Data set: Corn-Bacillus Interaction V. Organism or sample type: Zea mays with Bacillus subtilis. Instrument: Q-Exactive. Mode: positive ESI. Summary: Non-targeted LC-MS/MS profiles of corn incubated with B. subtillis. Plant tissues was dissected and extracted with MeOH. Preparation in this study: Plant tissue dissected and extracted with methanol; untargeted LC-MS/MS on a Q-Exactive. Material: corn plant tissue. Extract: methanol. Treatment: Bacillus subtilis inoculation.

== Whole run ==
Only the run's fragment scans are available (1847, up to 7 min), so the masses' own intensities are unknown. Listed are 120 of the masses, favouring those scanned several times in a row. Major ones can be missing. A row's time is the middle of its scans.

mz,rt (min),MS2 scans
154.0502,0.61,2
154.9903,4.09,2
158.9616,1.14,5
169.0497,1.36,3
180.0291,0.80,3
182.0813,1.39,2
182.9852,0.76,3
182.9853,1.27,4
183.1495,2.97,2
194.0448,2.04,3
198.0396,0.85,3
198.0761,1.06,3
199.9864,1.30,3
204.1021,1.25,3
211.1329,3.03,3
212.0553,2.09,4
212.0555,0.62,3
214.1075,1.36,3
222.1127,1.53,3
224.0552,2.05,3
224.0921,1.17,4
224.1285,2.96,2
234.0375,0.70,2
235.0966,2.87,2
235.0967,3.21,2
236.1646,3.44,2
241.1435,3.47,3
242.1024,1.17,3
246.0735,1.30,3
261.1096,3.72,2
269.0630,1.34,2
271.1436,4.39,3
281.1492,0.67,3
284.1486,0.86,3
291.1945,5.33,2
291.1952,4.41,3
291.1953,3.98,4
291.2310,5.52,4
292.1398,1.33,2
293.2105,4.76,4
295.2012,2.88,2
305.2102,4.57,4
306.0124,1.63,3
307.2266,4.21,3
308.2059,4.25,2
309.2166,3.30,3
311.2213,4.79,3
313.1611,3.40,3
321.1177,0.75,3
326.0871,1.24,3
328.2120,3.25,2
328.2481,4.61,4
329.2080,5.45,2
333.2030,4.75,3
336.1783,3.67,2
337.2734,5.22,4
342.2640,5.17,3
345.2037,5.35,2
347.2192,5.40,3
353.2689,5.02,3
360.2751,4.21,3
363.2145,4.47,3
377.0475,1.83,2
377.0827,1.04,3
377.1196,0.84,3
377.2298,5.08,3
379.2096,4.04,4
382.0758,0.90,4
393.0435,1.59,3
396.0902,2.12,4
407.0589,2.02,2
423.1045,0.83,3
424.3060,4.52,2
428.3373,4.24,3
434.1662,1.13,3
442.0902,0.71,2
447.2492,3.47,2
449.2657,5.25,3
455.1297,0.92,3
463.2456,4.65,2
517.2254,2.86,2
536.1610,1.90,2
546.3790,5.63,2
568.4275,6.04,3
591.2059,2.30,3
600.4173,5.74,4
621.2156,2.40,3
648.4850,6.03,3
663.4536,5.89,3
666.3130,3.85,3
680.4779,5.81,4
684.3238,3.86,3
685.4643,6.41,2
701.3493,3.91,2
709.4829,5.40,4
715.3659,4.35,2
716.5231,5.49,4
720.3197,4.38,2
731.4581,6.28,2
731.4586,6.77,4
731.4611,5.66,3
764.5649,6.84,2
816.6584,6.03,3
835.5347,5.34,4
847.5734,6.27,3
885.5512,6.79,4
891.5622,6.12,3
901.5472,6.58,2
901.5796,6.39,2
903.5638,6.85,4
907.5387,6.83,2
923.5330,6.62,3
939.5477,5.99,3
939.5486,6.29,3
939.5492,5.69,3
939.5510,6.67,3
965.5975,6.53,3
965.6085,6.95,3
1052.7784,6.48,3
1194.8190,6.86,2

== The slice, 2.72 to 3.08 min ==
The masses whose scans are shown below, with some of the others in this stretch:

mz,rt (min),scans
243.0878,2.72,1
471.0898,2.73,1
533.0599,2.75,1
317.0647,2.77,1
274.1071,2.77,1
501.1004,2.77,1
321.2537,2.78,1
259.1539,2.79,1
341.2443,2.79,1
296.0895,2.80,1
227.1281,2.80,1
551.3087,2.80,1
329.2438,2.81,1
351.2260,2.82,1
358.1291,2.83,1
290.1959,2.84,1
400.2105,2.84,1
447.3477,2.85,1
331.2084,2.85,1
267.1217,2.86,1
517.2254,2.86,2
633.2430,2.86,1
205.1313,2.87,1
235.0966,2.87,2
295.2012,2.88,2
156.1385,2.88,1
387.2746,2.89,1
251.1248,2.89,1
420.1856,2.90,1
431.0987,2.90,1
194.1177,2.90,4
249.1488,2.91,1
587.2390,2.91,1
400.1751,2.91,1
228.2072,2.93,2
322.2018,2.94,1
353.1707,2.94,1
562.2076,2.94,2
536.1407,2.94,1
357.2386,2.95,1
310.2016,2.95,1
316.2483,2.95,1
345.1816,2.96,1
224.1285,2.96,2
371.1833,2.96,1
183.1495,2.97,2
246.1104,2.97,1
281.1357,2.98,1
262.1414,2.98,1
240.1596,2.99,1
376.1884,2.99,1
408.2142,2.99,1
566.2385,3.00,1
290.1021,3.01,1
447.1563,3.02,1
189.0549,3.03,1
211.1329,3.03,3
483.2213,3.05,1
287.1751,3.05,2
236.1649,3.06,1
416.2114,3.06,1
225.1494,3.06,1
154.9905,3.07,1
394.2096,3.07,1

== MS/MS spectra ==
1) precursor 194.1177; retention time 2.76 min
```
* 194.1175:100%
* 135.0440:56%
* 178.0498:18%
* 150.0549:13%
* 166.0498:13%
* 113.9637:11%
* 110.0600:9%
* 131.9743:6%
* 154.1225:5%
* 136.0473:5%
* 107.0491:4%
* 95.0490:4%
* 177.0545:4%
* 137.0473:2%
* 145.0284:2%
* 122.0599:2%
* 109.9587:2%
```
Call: Neutral losses: C3H9N to 135.0440. Peaks explained: 150.0549 C8H8NO2+, 135.0440 C8H7O2+, 110.0600 C6H8NO+, 107.0491 C7H7O+. Ion C11H16NO2+, likely [M+H]+ of C11H15NO2; structure open.

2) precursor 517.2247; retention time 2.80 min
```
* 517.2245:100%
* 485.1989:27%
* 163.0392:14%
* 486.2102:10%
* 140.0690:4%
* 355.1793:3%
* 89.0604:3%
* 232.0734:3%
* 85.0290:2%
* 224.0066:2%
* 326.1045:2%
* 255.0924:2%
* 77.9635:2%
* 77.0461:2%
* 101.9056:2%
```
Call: Neutral losses: CH4O to 485.1989. Ion C22H38NaO12+, likely [M+Na]+ of C22H38O12; structure open. This scan alone may not settle the call.

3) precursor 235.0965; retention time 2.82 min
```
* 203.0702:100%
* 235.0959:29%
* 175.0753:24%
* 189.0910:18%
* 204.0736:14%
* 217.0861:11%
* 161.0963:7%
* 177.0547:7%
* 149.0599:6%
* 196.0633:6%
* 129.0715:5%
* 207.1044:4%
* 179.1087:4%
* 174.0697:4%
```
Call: Fragments: 217.0861 C13H13O3+, 203.0702 C12H11O3+, 189.0910 C12H13O2+, 177.0547 C10H9O3+, 175.0753 C11H11O2+, 161.0963 C11H13O+. Ion C13H15O4+, likely [M+H]+ of C13H14O4; structure open.

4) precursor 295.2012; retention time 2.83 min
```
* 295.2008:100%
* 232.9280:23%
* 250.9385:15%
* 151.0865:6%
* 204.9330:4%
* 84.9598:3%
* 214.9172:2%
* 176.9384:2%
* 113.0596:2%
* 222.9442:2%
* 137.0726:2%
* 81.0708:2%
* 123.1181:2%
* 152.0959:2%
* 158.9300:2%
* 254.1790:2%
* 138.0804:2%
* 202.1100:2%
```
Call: Fragments with one fitting formula: 81.0708 C6H9+. Formula: undetermined. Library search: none.

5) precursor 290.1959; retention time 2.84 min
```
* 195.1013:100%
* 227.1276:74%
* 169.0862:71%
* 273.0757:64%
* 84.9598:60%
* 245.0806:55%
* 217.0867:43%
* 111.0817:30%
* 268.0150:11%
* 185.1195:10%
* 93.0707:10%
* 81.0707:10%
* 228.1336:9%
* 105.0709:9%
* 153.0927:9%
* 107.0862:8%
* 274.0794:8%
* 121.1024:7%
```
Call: Assigned ions: 227.1276 C12H19O4+, 195.1013 C11H15O3+, 93.0707 C7H9+. Ion C14H28NO5+, likely [M+NH4]+ of C14H24O5; structure open. Much of the strong signal is not assigned to this ion.

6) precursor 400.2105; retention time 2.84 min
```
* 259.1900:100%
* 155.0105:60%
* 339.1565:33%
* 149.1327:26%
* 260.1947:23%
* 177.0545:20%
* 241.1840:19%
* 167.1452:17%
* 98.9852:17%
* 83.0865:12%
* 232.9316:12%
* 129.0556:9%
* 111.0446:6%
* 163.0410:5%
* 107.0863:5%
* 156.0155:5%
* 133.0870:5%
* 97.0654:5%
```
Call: Neutral losses: C2H8NO4P to 259.1900. Fragments with one fitting formula: 149.1327 C11H17+, 129.0556 C6H9O3+, 111.0446 C6H7O2+, 83.0865 C6H11+. Formula: undetermined. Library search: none.

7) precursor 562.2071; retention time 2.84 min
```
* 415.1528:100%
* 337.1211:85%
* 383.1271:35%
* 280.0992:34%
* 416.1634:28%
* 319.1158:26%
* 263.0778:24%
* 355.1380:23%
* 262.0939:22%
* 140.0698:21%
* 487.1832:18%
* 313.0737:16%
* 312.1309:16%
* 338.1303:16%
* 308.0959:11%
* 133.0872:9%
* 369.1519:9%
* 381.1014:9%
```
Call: Formula: undetermined. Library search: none.

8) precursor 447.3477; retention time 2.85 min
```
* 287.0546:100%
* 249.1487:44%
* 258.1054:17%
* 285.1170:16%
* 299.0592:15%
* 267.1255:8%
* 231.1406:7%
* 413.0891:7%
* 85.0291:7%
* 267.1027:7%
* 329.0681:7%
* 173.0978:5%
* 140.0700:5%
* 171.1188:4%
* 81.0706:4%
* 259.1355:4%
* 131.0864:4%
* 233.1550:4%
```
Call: Ion formula probably C28H47O4+. This scan alone may not settle the call. Much of the strong signal is not assigned to this ion.

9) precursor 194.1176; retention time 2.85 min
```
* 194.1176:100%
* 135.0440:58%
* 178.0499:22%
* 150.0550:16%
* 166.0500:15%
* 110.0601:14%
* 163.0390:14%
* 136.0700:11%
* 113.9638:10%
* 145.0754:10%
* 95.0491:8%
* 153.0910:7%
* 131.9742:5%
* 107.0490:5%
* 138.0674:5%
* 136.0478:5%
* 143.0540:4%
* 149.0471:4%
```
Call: Neutral losses: C3H9N to 135.0440. Assigned product ions: 153.0910 C9H13O2+, 150.0550 C8H8NO2+, 135.0440 C8H7O2+, 110.0601 C6H8NO+, 107.0490 C7H7O+, 95.0491 C6H7O+. Ion formula probably C11H16NO2+.

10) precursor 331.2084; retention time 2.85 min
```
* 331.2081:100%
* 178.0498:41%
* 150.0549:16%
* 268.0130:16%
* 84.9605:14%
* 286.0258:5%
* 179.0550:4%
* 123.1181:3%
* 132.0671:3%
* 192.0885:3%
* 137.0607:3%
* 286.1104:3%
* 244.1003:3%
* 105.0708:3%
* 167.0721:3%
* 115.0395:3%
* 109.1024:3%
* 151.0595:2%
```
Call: Ion formula probably C15H32NaO6+. Another ion of the same compound would help confirm this.

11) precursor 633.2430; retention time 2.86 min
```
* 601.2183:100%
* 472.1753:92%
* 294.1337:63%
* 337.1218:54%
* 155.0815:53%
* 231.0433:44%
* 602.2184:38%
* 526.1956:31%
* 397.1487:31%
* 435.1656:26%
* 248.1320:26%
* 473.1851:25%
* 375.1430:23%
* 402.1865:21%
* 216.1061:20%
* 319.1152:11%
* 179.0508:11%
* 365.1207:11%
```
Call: Neutral losses: CH4O to 601.2183. Formula: undetermined. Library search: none.

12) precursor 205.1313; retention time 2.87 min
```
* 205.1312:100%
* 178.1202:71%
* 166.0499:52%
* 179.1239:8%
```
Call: Neutral losses: HCN to 178.1202. The ion is C10H18N2NaO+. This scan alone may not settle the call.

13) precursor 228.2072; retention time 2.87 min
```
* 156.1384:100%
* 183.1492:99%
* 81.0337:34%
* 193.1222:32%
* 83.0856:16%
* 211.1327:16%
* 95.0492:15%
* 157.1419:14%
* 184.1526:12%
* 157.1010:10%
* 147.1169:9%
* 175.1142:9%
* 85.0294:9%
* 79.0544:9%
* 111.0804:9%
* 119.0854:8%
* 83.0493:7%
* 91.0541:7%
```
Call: Neutral losses: C2H7N to 183.1492. Ion formula probably C12H26N3O+. This scan alone may not settle the call.

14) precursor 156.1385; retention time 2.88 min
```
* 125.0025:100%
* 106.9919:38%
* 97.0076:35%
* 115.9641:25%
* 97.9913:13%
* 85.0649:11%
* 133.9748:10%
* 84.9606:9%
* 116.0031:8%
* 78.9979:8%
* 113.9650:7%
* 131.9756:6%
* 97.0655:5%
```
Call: Ion formula probably C9H18NO+. May be an in-source fragment. Much of the strong signal is not assigned to this ion.

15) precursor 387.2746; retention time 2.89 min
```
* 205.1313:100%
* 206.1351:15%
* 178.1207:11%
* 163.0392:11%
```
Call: Assigned ions: 205.1313 C10H18N2NaO+, 178.1207 C9H17NNaO+. The ion is C20H36N4NaO2+.

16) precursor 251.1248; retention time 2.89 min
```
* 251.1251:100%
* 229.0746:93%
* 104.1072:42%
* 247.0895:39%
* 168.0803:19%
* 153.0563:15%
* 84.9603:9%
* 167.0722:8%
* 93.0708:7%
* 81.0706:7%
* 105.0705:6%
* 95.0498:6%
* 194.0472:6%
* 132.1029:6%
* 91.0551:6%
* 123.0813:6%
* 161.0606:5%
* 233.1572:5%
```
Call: Ion formula probably C12H20NaO4+. Another ion of the same compound would help confirm this. Much of the strong signal is not assigned to this ion.

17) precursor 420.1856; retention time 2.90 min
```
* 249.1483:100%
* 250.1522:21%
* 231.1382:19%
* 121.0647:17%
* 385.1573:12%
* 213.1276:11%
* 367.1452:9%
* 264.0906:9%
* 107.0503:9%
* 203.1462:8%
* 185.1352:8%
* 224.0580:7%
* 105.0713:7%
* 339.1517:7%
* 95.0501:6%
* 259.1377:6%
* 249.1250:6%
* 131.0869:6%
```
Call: Fragments with one fitting formula: 95.0501 C6H7O+. Formula: undetermined. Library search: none.

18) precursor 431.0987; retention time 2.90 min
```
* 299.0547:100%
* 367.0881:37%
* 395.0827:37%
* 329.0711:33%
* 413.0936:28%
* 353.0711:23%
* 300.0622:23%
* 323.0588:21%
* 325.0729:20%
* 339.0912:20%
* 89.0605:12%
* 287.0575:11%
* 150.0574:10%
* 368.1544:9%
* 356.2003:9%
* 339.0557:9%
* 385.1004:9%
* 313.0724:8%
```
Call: Neutral losses: C5H8O4 to 299.0547. The ion is C21H19O10+. This scan alone may not settle the call.

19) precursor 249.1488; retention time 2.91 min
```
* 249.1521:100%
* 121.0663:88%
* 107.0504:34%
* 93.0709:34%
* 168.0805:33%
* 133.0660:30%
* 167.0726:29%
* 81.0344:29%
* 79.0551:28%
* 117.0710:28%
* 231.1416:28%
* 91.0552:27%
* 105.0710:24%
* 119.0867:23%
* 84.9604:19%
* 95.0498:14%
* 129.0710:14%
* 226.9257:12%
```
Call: Fragments with one fitting formula: 95.0498 C6H7O+, 93.0709 C7H9+, 91.0552 C7H7+, 81.0344 C5H5O+, 79.0551 C6H7+. Formula: undetermined. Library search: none.

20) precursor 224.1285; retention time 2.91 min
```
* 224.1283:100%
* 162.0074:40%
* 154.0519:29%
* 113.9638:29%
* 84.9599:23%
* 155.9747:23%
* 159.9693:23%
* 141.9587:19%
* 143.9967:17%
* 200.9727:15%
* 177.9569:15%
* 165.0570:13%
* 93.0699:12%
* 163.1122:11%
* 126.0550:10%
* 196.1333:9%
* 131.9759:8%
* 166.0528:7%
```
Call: Neutral losses: CO to 196.1333. Ion formula probably C12H18NO3+. This spectrum alone may not be enough to confirm it. Much of the strong signal is not assigned to this ion.

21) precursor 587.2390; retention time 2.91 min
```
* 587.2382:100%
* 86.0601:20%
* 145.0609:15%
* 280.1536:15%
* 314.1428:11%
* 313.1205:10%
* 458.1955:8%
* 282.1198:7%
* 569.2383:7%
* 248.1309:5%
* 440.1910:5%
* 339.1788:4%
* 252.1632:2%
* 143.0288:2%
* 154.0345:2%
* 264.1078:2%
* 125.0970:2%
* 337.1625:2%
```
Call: Neutral losses: C5H7NO3 to 458.1955. Fragments with one fitting formula: 125.0970 C8H13O+, 86.0601 C4H8NO+. Formula: undetermined. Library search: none.

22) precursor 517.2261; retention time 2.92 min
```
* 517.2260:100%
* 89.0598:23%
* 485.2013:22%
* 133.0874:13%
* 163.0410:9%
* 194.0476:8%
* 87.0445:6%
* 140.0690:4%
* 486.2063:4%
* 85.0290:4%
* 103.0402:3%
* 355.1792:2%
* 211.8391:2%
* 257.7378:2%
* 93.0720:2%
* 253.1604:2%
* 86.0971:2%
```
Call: Neutral losses: CH4O to 485.2013. Ion C22H38NaO12+, likely [M+Na]+ of C22H38O12; structure open. This scan alone may not settle the call.

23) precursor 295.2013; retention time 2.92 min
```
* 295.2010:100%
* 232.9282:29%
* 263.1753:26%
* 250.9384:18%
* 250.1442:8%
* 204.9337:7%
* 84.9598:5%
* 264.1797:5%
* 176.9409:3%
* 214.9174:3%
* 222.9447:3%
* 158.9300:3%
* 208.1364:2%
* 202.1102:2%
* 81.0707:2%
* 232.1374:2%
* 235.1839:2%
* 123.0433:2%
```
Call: Neutral losses: CH4O to 263.1753, C2H7N to 250.1442. Fragments with one fitting formula: 81.0707 C6H9+. Formula: undetermined. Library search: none.

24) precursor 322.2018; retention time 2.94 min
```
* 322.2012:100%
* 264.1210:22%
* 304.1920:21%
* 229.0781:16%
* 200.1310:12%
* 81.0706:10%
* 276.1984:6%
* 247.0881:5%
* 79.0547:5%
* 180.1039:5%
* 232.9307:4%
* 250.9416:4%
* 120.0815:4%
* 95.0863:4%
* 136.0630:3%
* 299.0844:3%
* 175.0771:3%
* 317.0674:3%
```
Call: Neutral losses: H2O to 304.1920. Ion formula probably C18H28NO4+.

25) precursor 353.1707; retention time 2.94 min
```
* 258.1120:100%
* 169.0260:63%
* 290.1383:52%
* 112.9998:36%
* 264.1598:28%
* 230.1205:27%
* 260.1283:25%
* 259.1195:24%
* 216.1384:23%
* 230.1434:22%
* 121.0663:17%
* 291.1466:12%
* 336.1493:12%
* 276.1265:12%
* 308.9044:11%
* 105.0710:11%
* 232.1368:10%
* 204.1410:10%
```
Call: Fragment formulas: 290.1383 C16H20NO4+, 264.1598 C15H22NO3+, 258.1120 C15H16NO3+. Ion formula probably C17H25N2O6+.

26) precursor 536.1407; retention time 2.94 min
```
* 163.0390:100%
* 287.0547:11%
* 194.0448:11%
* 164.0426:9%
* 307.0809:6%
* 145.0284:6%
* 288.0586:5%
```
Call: Assigned product ions: 287.0547 C15H11O6+, 194.0448 C9H8NO4+, 163.0390 C9H7O3+. Ion C24H26NO13+, likely [M+NH4]+ of C24H22O13; structure open.

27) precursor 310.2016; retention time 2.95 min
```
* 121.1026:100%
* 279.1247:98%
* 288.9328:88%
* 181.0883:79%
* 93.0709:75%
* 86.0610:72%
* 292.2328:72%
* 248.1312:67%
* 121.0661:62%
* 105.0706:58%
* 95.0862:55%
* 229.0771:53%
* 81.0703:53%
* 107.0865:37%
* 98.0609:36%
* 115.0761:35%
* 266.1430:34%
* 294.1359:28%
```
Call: Fragments with one fitting formula: 105.0706 C8H9+, 95.0862 C7H11+, 93.0709 C7H9+, 86.0610 C4H8NO+, 81.0703 C6H9+. Formula: undetermined. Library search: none.

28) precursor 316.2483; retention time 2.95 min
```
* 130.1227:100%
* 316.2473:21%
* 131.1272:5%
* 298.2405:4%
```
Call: Ion formula probably C17H34NO4+.

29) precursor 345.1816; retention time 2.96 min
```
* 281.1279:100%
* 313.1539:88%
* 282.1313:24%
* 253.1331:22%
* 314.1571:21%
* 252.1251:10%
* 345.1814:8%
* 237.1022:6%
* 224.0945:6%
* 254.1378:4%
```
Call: Peaks explained: 313.1539 C18H21N2O3+, 281.1279 C17H17N2O2+. Ion C19H25N2O4+, likely [M+H]+ of C19H24N2O4; structure open.

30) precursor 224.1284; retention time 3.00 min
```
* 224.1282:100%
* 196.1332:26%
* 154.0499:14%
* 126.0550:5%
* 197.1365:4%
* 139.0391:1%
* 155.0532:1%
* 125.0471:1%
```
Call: Neutral losses: CO to 196.1332. Ion formula probably C12H18NO3+.

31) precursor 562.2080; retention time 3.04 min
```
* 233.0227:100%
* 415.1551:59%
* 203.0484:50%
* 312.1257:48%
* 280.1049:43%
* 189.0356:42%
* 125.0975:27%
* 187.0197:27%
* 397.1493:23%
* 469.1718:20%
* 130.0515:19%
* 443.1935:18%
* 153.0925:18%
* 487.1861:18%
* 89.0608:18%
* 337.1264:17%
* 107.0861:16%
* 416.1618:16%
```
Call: Fragments with one fitting formula: 107.0861 C8H11+. Formula: undetermined. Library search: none.

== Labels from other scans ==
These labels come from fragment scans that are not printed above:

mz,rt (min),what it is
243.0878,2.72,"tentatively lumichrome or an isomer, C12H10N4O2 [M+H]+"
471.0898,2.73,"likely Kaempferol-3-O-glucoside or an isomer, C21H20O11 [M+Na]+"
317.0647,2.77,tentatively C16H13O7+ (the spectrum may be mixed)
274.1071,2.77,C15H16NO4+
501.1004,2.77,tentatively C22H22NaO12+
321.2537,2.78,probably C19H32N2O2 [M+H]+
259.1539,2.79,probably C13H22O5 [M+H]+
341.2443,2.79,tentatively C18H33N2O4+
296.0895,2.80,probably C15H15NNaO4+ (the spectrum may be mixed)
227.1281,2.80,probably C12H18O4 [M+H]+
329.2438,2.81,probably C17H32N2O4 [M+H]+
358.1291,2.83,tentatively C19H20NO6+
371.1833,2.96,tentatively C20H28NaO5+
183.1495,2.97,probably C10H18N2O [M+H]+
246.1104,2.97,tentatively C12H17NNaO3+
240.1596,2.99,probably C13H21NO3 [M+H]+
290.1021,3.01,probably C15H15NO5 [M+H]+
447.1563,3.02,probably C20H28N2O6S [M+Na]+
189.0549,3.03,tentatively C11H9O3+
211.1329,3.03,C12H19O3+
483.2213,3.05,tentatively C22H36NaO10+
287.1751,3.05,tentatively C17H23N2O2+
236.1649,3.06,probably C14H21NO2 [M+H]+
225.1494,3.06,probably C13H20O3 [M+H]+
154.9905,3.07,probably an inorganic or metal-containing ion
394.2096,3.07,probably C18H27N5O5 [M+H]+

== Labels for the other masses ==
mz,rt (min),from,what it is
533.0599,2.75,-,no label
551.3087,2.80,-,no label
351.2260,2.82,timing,probably [M+Na]+ of the molecule that gives 329.2438 (C17H32N2O4)
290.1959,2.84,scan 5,probably C14H24O5 [M+NH4]+ (the spectrum may be mixed)
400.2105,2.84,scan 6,no label
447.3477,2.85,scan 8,tentatively C28H47O4+ (the spectrum may be mixed)
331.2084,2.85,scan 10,tentatively C15H32NaO6+
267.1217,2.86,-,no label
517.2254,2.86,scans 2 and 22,probably C22H38O12 [M+Na]+
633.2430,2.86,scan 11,no label
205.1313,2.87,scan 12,probably C10H18N2NaO+
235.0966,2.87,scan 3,probably C13H14O4 [M+H]+
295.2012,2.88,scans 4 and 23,no label
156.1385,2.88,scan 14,tentatively C9H18NO+ (the spectrum may be mixed)
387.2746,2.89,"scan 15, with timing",probably [2M+Na]+ of the molecule that gives 183.1495 (C10H18N2O)
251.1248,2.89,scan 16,tentatively C12H20NaO4+ (the spectrum may be mixed)
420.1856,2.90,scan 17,no label
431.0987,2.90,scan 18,probably C21H19O10+
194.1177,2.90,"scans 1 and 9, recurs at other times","probably C11H15NO2 [M+H]+ (perhaps background, or a peak's tail)"
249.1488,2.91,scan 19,no label
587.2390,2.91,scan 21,no label
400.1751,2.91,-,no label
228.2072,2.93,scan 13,tentatively C12H26N3O+
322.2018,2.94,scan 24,tentatively C18H28NO4+
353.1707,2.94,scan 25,tentatively C17H25N2O6+
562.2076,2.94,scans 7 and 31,no label
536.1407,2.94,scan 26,probably C24H22O13 [M+NH4]+
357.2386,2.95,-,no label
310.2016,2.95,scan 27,no label
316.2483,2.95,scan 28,tentatively C17H34NO4+
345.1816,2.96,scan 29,probably C19H24N2O4 [M+H]+
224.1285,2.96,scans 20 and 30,tentatively C12H18NO3+ (the spectrum may be mixed)
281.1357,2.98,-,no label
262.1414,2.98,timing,probably [M+Na]+ of the molecule that gives 240.1596 (C13H21NO3)
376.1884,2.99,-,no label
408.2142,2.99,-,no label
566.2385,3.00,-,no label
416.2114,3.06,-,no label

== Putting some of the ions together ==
- At 2.81 min, 2 masses probably come from one molecule, C17H32N2O4: 329.2438 [M+H]+ and 351.2260 [M+Na]+.
- At 2.97 min, 2 masses probably come from one molecule, C10H18N2O: 183.1495 [M+H]+ and 387.2746 [2M+Na]+.
- At 2.99 min, 2 masses probably come from one molecule, C13H21NO3: 240.1596 [M+H]+ and 262.1414 [M+Na]+.